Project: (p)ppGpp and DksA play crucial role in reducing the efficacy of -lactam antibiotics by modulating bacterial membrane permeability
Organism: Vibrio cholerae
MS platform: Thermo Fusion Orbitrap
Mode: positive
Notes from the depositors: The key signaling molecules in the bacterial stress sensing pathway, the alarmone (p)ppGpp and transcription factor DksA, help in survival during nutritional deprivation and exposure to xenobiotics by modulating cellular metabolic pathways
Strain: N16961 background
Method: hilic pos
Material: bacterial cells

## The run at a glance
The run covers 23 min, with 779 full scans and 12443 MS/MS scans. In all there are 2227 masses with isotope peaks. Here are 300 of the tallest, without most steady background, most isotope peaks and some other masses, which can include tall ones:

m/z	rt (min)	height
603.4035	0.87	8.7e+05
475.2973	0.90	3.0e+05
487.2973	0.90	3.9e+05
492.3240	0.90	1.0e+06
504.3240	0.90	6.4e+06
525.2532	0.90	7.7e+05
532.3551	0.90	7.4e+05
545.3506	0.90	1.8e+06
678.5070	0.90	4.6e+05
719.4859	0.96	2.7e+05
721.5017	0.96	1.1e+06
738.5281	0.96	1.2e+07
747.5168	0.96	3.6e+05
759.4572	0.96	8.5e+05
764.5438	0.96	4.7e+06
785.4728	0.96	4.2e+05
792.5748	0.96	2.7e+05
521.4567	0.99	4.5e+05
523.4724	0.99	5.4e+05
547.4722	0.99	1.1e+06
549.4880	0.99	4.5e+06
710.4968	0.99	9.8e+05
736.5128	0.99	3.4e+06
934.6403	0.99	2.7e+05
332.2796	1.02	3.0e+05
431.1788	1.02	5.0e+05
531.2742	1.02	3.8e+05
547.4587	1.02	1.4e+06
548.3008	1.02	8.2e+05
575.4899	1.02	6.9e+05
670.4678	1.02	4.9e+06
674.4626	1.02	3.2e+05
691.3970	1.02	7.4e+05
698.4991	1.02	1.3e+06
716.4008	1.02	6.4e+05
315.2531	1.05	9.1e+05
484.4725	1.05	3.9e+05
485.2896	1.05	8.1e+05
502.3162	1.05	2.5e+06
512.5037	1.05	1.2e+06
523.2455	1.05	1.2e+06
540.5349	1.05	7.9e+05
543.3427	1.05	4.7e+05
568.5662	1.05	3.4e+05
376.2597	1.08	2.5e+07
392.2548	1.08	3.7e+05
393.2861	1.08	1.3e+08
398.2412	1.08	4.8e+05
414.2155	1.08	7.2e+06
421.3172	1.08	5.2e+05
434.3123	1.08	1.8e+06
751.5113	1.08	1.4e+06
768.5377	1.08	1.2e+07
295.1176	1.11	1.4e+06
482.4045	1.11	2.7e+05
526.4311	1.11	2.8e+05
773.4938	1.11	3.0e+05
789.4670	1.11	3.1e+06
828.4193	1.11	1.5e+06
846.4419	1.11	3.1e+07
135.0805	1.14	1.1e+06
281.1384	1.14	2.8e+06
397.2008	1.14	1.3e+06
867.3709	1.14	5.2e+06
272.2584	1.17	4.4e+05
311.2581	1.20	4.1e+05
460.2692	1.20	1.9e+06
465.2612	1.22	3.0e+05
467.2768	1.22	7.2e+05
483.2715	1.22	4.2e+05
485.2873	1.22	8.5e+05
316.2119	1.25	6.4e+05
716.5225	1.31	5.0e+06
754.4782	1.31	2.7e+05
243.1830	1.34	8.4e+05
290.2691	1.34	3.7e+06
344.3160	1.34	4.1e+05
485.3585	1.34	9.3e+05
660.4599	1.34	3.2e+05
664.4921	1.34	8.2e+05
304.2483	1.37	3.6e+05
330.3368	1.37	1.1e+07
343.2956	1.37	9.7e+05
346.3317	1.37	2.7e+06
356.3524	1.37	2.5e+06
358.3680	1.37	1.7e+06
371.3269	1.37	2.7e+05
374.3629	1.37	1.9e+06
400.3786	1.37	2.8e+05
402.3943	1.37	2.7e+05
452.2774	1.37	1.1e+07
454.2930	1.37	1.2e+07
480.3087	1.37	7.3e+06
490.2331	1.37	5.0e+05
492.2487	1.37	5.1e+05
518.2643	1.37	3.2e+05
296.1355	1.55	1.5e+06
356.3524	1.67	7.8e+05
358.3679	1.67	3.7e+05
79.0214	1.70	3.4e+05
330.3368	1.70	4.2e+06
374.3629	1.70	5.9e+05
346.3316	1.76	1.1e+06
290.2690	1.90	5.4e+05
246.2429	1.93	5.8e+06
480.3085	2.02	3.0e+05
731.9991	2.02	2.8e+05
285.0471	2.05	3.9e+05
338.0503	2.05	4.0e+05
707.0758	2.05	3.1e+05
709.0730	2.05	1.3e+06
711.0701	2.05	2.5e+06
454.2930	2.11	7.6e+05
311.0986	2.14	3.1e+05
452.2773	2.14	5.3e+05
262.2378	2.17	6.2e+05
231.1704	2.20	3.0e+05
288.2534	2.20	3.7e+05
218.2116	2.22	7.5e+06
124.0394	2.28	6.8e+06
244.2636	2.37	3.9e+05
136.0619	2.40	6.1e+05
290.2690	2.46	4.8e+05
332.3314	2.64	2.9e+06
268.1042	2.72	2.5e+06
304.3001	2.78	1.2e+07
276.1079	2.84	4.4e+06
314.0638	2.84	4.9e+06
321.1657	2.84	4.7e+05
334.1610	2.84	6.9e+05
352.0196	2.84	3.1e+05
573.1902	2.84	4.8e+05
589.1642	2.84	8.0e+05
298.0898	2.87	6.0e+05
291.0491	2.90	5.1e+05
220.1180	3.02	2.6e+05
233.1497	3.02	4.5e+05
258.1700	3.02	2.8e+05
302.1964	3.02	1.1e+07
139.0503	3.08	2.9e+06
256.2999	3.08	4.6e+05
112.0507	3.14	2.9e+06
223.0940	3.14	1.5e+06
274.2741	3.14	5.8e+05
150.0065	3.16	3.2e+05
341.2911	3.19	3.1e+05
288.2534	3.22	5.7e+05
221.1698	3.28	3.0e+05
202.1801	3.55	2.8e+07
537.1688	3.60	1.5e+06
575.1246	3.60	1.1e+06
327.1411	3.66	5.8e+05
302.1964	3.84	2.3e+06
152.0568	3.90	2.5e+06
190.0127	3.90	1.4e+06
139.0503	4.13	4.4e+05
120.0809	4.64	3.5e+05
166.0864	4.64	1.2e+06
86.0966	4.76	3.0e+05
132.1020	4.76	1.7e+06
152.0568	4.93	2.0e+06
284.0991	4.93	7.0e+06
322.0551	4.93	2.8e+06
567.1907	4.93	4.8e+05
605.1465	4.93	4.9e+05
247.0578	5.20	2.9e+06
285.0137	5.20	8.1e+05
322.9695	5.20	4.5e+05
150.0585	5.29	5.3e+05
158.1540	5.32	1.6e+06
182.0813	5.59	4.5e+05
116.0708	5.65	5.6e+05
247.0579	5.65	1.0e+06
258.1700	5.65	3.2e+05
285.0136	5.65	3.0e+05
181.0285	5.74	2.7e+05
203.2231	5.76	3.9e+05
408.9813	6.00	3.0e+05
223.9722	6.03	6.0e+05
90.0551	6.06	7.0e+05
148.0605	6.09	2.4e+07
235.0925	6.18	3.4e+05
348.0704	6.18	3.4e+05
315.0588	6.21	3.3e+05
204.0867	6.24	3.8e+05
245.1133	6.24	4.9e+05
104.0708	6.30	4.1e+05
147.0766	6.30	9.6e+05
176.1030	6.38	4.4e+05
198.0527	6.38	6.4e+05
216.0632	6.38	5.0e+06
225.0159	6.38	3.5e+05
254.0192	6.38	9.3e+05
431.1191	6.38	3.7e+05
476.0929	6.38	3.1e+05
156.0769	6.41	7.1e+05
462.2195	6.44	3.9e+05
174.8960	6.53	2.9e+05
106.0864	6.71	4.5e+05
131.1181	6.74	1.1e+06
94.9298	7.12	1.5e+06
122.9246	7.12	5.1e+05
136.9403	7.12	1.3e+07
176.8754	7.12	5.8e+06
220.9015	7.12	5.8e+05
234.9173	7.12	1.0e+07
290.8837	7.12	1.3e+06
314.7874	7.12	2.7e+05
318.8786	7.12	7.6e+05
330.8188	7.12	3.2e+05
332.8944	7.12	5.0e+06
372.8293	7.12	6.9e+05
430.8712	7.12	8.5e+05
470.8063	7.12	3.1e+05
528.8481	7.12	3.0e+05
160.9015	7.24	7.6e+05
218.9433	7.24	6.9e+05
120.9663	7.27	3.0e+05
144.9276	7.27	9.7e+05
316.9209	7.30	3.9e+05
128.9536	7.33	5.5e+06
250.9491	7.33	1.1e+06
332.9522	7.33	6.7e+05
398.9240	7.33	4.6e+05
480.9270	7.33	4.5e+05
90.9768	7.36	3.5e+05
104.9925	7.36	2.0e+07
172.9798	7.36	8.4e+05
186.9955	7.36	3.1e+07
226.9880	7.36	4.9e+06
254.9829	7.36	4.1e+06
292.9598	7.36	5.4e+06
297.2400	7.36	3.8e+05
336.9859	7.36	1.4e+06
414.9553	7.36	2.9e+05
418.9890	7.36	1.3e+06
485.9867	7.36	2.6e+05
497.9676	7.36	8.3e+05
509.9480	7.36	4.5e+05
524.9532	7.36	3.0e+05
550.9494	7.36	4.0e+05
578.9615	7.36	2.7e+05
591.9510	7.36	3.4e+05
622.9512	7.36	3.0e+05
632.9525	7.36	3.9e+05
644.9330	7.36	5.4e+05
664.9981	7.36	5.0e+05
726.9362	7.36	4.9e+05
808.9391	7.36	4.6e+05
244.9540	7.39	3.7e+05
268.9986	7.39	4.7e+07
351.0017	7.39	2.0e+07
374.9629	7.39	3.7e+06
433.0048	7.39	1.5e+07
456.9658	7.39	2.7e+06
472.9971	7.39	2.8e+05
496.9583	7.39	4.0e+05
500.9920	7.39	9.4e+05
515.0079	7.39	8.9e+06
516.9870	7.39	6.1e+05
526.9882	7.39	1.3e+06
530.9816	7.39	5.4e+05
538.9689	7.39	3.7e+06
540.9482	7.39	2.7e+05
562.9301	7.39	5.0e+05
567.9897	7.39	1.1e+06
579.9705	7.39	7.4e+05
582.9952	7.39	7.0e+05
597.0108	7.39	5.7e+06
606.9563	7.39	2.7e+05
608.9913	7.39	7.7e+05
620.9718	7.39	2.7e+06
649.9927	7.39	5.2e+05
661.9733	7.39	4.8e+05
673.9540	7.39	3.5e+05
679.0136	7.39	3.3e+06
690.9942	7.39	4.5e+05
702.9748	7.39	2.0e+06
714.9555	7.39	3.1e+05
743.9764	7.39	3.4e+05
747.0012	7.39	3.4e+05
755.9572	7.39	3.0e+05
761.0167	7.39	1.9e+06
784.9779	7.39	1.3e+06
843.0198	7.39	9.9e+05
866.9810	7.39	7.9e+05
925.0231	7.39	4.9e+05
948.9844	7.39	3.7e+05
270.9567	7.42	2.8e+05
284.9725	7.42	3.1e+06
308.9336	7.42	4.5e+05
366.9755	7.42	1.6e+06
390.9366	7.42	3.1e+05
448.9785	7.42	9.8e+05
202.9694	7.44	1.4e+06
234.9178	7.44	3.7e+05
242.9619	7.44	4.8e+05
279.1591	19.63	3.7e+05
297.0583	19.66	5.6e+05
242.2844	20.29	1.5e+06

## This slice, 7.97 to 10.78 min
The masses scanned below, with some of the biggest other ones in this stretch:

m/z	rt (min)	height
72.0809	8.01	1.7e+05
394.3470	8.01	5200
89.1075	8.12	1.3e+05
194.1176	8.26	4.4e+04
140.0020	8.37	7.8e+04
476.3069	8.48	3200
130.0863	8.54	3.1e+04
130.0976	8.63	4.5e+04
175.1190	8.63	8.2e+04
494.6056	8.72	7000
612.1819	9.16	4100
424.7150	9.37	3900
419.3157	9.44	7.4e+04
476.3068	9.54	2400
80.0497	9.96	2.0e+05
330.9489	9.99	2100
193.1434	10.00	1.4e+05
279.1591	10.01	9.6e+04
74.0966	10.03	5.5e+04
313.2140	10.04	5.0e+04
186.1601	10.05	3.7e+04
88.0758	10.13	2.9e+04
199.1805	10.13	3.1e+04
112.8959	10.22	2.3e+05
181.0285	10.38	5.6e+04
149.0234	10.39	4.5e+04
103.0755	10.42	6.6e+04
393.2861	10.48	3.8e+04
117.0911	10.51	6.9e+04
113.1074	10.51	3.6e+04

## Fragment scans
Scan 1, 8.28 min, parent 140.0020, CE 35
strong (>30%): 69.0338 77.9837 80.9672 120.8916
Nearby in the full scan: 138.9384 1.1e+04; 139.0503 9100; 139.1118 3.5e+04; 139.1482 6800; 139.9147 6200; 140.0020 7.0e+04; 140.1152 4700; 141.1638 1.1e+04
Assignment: Likely inorganic or metal-containing ion. Estimated probability 0.65.

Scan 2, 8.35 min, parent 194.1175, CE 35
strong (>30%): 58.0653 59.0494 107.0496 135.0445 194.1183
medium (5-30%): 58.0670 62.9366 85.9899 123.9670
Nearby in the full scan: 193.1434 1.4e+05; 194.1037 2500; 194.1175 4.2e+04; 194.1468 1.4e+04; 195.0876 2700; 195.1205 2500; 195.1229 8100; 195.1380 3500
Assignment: Composition C11H16NO2+; not identified further. Estimated probability 1.00.
Candidates for C11H16NO2 [M]+, with the chance of each:
(4-carboxyphenyl)methyl-trimethylazanium, C[N+](C)(C)Cc1ccc(C(=O)O)cc1, p=0.33
other, p=0.67
Peak assignments:
58.0653 C3H8N+
59.0494 C3H7O+
107.0496 C7H7O+ loss of C4H9NO
135.0445 C8H7O2+ loss of C3H9N
194.1183 precursor

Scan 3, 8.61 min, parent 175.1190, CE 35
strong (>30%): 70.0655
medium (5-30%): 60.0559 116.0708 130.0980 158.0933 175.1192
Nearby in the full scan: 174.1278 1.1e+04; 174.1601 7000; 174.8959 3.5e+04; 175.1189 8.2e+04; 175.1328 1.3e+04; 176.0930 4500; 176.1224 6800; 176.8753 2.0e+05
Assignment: [M+H]+, C6H14N4O2, N=C(N)NCCCC(N)C(=O)O, Arginine [level 2]. Belongs to Organic acids and derivatives > Carboxylic acids and derivatives.
Peak assignments:
70.0655 C4H8N+
116.0708 C5H10NO2+ loss of CH5N3
130.0980 C5H12N3O+ loss of CH3NO
158.0933 C6H12N3O2+ loss of NH3
175.1192 precursor

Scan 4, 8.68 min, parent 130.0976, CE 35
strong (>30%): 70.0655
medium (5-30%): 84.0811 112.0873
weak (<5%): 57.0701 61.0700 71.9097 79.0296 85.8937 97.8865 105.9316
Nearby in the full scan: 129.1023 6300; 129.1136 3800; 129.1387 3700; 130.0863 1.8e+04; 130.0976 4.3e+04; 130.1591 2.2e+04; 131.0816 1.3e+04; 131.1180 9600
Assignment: Composition C5H12N3O+; not identified further. May be an in-source fragment. Estimated probability 1.00.
Peak assignments:
57.0701 C4H9+ loss of CH3N3O
70.0655 C4H8N+ loss of CH4N2O
112.0873 C5H10N3+ loss of H2O

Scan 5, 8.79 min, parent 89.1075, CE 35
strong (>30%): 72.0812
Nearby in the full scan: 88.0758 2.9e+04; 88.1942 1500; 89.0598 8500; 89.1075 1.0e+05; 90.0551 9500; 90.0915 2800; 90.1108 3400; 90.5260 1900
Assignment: C4H12N2, seen as [M+H]+; assigned to Putrescine, NCCCCN. Estimated probability 0.91. Likely class: Organonitrogen compounds.
Candidates for C4H12N2 [M+H]+, with the chance of each:
Putrescine, NCCCCN, p=0.91
other, p=0.09
Peak assignments:
72.0812 C4H10N+ loss of NH3

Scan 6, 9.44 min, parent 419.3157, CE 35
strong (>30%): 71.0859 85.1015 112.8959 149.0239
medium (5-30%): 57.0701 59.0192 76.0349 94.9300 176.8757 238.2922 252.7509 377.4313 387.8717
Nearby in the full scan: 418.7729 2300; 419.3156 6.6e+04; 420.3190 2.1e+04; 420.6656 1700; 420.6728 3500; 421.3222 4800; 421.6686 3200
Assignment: C26H43O4+; most likely C26H42O4 as [M+H]+. No structure assigned. Estimated probability 0.98. Likely class: Benzene and substituted derivatives.
Peak assignments:
57.0701 C4H9+
71.0859 C5H11+
85.1015 C6H13+
149.0239 C8H5O3+

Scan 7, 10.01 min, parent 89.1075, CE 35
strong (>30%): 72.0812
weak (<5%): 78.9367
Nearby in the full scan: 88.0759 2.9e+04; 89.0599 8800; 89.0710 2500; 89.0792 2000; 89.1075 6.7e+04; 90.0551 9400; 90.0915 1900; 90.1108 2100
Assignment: C4H13N2+; most likely C4H12N2 as [M+H]+. No structure assigned. Estimated probability 0.96. Likely class: Organonitrogen compounds.
Candidates for C4H12N2 [M+H]+, with the chance of each:
Putrescine, NCCCCN, p=0.38
1,1-Dimethylethylenediamine, CN(C)CCN, p=0.05
other, p=0.57
Peak assignments:
72.0812 C4H10N+ loss of NH3

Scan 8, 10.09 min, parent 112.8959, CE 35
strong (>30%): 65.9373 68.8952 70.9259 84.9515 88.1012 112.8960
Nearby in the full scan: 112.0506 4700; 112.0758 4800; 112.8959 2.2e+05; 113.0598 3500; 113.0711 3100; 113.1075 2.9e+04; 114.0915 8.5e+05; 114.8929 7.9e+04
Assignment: Likely inorganic or metal-containing ion. Estimated probability 0.65.

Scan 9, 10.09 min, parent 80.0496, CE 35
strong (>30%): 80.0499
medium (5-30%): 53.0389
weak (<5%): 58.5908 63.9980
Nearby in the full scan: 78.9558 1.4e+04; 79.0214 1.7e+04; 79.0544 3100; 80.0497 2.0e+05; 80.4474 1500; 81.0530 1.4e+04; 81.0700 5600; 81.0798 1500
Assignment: Composition C5H6N+; not identified further. Estimated probability 0.98.
Peak assignments:
53.0389 C4H5+ loss of HCN
80.0499 precursor

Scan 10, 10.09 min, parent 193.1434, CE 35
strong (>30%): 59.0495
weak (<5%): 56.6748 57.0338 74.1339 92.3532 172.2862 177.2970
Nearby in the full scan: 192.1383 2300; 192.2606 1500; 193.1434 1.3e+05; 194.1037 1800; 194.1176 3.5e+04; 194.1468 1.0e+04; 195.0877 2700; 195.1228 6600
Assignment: C9H21O4+; most likely C9H20O4 as [M+H]+. No structure assigned. Estimated probability 0.97. Likely class: Organooxygen compounds.
Candidates for C9H20O4 [M+H]+, with the chance of each:
2-[2-(2-hydroxypropoxy)propoxy]propan-1-ol, CC(O)COC(C)COC(C)CO, p=0.19
1-[2-(2-hydroxypropoxy)propoxy]propan-2-ol, CC(O)COCC(C)OCC(C)O, p=0.10
3-[3-(3-hydroxypropoxy)propoxy]propan-1-ol, OCCCOCCCOCCCO, p=0.07
other, p=0.64
Peak assignments:
57.0338 C3H5O+
59.0495 C3H7O+

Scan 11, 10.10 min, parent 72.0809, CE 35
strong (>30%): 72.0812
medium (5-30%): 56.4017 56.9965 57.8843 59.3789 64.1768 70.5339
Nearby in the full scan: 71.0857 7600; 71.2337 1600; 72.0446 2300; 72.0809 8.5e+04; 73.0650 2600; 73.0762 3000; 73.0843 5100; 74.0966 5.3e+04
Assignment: Ion formula probably C4H10N+. This ion alone may not settle the call.

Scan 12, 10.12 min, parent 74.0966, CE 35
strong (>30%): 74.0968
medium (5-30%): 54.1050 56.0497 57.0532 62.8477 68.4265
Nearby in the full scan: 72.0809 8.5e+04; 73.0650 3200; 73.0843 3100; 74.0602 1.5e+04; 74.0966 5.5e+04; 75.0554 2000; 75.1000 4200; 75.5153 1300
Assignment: Composition C4H12N+; not identified further. A better scan would help confirm this.

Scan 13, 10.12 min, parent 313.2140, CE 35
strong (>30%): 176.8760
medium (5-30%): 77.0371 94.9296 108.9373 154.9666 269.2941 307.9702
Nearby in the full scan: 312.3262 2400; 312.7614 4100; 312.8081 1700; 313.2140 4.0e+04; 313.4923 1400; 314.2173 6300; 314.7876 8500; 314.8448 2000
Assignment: Composition C16H34KO3+; not identified further. This ion alone may not settle the call. Much of the strong signal is not assigned to this ion.

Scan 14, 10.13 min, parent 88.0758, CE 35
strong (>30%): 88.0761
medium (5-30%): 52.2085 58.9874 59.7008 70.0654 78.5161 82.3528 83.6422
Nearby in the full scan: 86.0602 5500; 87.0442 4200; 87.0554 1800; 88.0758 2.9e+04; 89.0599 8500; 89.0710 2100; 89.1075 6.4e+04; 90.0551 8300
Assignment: Composition C4H10NO+; not identified further. A better scan would help confirm this.

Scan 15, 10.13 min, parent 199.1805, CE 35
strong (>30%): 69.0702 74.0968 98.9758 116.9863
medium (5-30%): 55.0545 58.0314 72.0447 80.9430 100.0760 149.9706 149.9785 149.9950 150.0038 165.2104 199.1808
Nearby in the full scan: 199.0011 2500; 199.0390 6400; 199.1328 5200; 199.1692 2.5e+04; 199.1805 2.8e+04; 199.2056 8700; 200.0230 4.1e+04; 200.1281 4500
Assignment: Ion formula probably C11H23N2O+. Much of the strong signal is not assigned to this ion. The spectrum may be mixed.

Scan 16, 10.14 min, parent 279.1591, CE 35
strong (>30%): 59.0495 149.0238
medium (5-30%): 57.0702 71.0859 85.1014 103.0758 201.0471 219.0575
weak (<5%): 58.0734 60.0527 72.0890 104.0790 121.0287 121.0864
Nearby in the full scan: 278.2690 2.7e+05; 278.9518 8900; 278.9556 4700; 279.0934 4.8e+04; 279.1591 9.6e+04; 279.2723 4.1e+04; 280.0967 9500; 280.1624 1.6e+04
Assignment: Composition C16H23O4+; not identified further. Estimated probability 1.00. Likely class: Benzene and substituted derivatives.
Candidates for C16H22O4 [M+H]+, with the chance of each:
Octyl hydrogen phthalate, CCCCCCCCOC(=O)c1ccccc1C(=O)O, p=0.16
Diisobutyl phthalate, CC(C)COC(=O)c1ccccc1C(=O)OCC(C)C, p=0.07
Dibutyl phthalate, CCCCOC(=O)c1ccccc1C(=O)OCCCC, p=0.05
other, p=0.72
Peak assignments:
57.0702 C4H9+
59.0495 C3H7O+
71.0859 C5H11+
85.1014 C6H13+
103.0758 C5H11O2+
149.0238 C8H5O3+

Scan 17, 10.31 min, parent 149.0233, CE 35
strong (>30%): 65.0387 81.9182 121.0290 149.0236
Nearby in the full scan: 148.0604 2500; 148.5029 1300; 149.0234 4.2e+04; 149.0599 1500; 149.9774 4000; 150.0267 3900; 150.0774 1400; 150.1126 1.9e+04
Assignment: Composition C8H5O3+; not identified further. Estimated probability 0.98.
Peak assignments:
65.0387 C5H5+ loss of C3O3
121.0290 C7H5O2+ loss of CO
149.0236 precursor

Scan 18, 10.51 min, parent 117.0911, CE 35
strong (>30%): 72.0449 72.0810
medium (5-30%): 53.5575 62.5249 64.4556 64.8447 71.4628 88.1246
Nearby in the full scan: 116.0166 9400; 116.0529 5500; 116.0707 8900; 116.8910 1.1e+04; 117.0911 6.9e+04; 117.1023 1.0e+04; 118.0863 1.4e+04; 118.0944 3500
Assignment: C6H13O2+; most likely C6H12O2 as [M+H]+. No structure assigned. Much of the strong signal is not assigned to this ion.

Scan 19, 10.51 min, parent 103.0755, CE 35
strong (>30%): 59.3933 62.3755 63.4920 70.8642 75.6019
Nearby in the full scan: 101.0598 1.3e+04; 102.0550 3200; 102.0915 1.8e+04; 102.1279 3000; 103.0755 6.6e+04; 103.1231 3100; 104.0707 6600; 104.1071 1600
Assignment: Ion formula probably C5H11O2+. A better scan would help confirm this. Much of the strong signal is not assigned to this ion.

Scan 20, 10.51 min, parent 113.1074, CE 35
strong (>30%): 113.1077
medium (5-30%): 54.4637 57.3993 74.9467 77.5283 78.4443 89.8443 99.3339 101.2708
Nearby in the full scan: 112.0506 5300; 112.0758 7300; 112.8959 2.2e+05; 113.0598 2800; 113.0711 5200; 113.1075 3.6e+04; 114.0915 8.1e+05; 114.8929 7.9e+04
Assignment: Composition C6H13N2+; not identified further. A better scan would help confirm this. The spectrum may be mixed.

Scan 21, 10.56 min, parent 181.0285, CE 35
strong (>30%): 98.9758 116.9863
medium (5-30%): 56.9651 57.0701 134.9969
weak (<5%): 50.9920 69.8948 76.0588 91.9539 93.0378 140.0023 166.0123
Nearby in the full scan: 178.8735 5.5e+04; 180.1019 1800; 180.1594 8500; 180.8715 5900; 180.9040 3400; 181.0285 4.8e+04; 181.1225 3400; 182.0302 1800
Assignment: Likely inorganic or metal-containing ion. Estimated probability 0.80.

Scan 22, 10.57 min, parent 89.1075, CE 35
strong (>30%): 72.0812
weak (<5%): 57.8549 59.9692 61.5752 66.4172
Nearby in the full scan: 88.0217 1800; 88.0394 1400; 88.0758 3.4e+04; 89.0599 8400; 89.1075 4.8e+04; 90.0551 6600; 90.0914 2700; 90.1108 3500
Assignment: C4H13N2+; most likely C4H12N2 as [M+H]+. No structure assigned. A better scan would help confirm this. Estimated probability 0.80.
Peak assignments:
72.0812 C4H10N+ loss of NH3

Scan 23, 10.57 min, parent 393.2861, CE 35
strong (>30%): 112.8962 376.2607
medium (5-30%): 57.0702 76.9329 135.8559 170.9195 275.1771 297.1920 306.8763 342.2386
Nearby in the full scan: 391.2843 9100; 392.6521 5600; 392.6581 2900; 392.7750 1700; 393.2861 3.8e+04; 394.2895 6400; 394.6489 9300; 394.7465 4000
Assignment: Composition C21H37N4O3+; not identified further. A better scan would help confirm this. Estimated probability 0.93.
Peak assignments:
57.0702 C4H9+
275.1771 C16H23N2O2+
376.2607 C21H34N3O3+ loss of NH3

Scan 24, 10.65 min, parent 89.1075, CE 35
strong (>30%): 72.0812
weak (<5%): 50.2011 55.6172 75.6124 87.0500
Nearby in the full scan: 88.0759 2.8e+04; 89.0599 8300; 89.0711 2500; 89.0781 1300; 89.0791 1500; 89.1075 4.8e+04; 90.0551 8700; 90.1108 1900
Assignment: C4H13N2+; most likely C4H12N2 as [M+H]+. No structure assigned. Estimated probability 0.82. Likely class: Organonitrogen compounds. A better scan would help confirm this.
Peak assignments:
72.0812 C4H10N+ loss of NH3

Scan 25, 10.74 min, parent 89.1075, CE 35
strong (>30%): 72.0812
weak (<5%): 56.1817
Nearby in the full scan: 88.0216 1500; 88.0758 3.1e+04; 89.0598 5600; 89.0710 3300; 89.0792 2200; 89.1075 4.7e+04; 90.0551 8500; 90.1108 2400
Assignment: C4H13N2+; most likely C4H12N2 as [M+H]+. No structure assigned. Estimated probability 0.78. Likely class: Organonitrogen compounds. A better scan would help confirm this.
Candidates for C4H12N2 [M+H]+, with the chance of each:
Putrescine, NCCCCN, p=0.33
1,1-Dimethylethylenediamine, CN(C)CCN, p=0.04
N-Ethylethylenediamine, CCNCCN, p=0.03
other, p=0.60
Peak assignments:
72.0812 C4H10N+ loss of NH3

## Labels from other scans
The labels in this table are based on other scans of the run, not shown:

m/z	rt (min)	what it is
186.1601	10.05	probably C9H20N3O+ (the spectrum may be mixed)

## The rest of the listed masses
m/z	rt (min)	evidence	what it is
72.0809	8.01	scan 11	tentatively C4H10N+
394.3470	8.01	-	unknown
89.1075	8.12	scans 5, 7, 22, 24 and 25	Putrescine, C4H12N2 [M+H]+
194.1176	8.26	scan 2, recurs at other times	C11H16NO2+ (perhaps background, or a peak's tail)
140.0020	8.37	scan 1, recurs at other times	probably an inorganic or metal-containing ion (perhaps background, or a peak's tail)
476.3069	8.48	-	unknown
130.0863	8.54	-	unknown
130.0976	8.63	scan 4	C5H12N3O+
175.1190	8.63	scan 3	putatively Arginine, C6H14N4O2 [M+H]+
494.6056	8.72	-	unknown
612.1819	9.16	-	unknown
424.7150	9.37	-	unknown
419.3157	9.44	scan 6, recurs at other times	probably C26H42O4 [M+H]+ (perhaps background, or a peak's tail)
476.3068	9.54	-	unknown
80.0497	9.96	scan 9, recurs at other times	C5H6N+ (perhaps background, or a peak's tail)
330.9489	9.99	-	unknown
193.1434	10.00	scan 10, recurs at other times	probably C9H20O4 [M+H]+ (perhaps background, or a peak's tail)
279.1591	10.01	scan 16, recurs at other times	C16H23O4+ (perhaps background, or a peak's tail)
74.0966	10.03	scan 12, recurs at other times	probably C4H12N+ (perhaps background, or a peak's tail)
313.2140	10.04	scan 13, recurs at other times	probably C16H34KO3+ (the spectrum may be mixed) (perhaps background, or a peak's tail)
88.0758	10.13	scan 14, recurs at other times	probably C4H10NO+ (perhaps background, or a peak's tail)
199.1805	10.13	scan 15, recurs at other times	tentatively C11H23N2O+ (the spectrum may be mixed) (perhaps background, or a peak's tail)
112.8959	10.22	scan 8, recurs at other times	probably an inorganic or metal-containing ion (perhaps background, or a peak's tail)
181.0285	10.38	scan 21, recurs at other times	probably an inorganic or metal-containing ion (perhaps background, or a peak's tail)
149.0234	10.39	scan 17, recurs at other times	C8H5O3+ (perhaps background, or a peak's tail)
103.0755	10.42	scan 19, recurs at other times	tentatively C5H11O2+ (the spectrum may be mixed) (perhaps background, or a peak's tail)
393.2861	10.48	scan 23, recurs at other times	probably C21H37N4O3+ (perhaps background, or a peak's tail)
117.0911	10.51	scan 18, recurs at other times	probably C6H12O2 [M+H]+ (the spectrum may be mixed) (perhaps background, or a peak's tail)
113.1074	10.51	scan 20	probably C6H13N2+ (the spectrum may be mixed)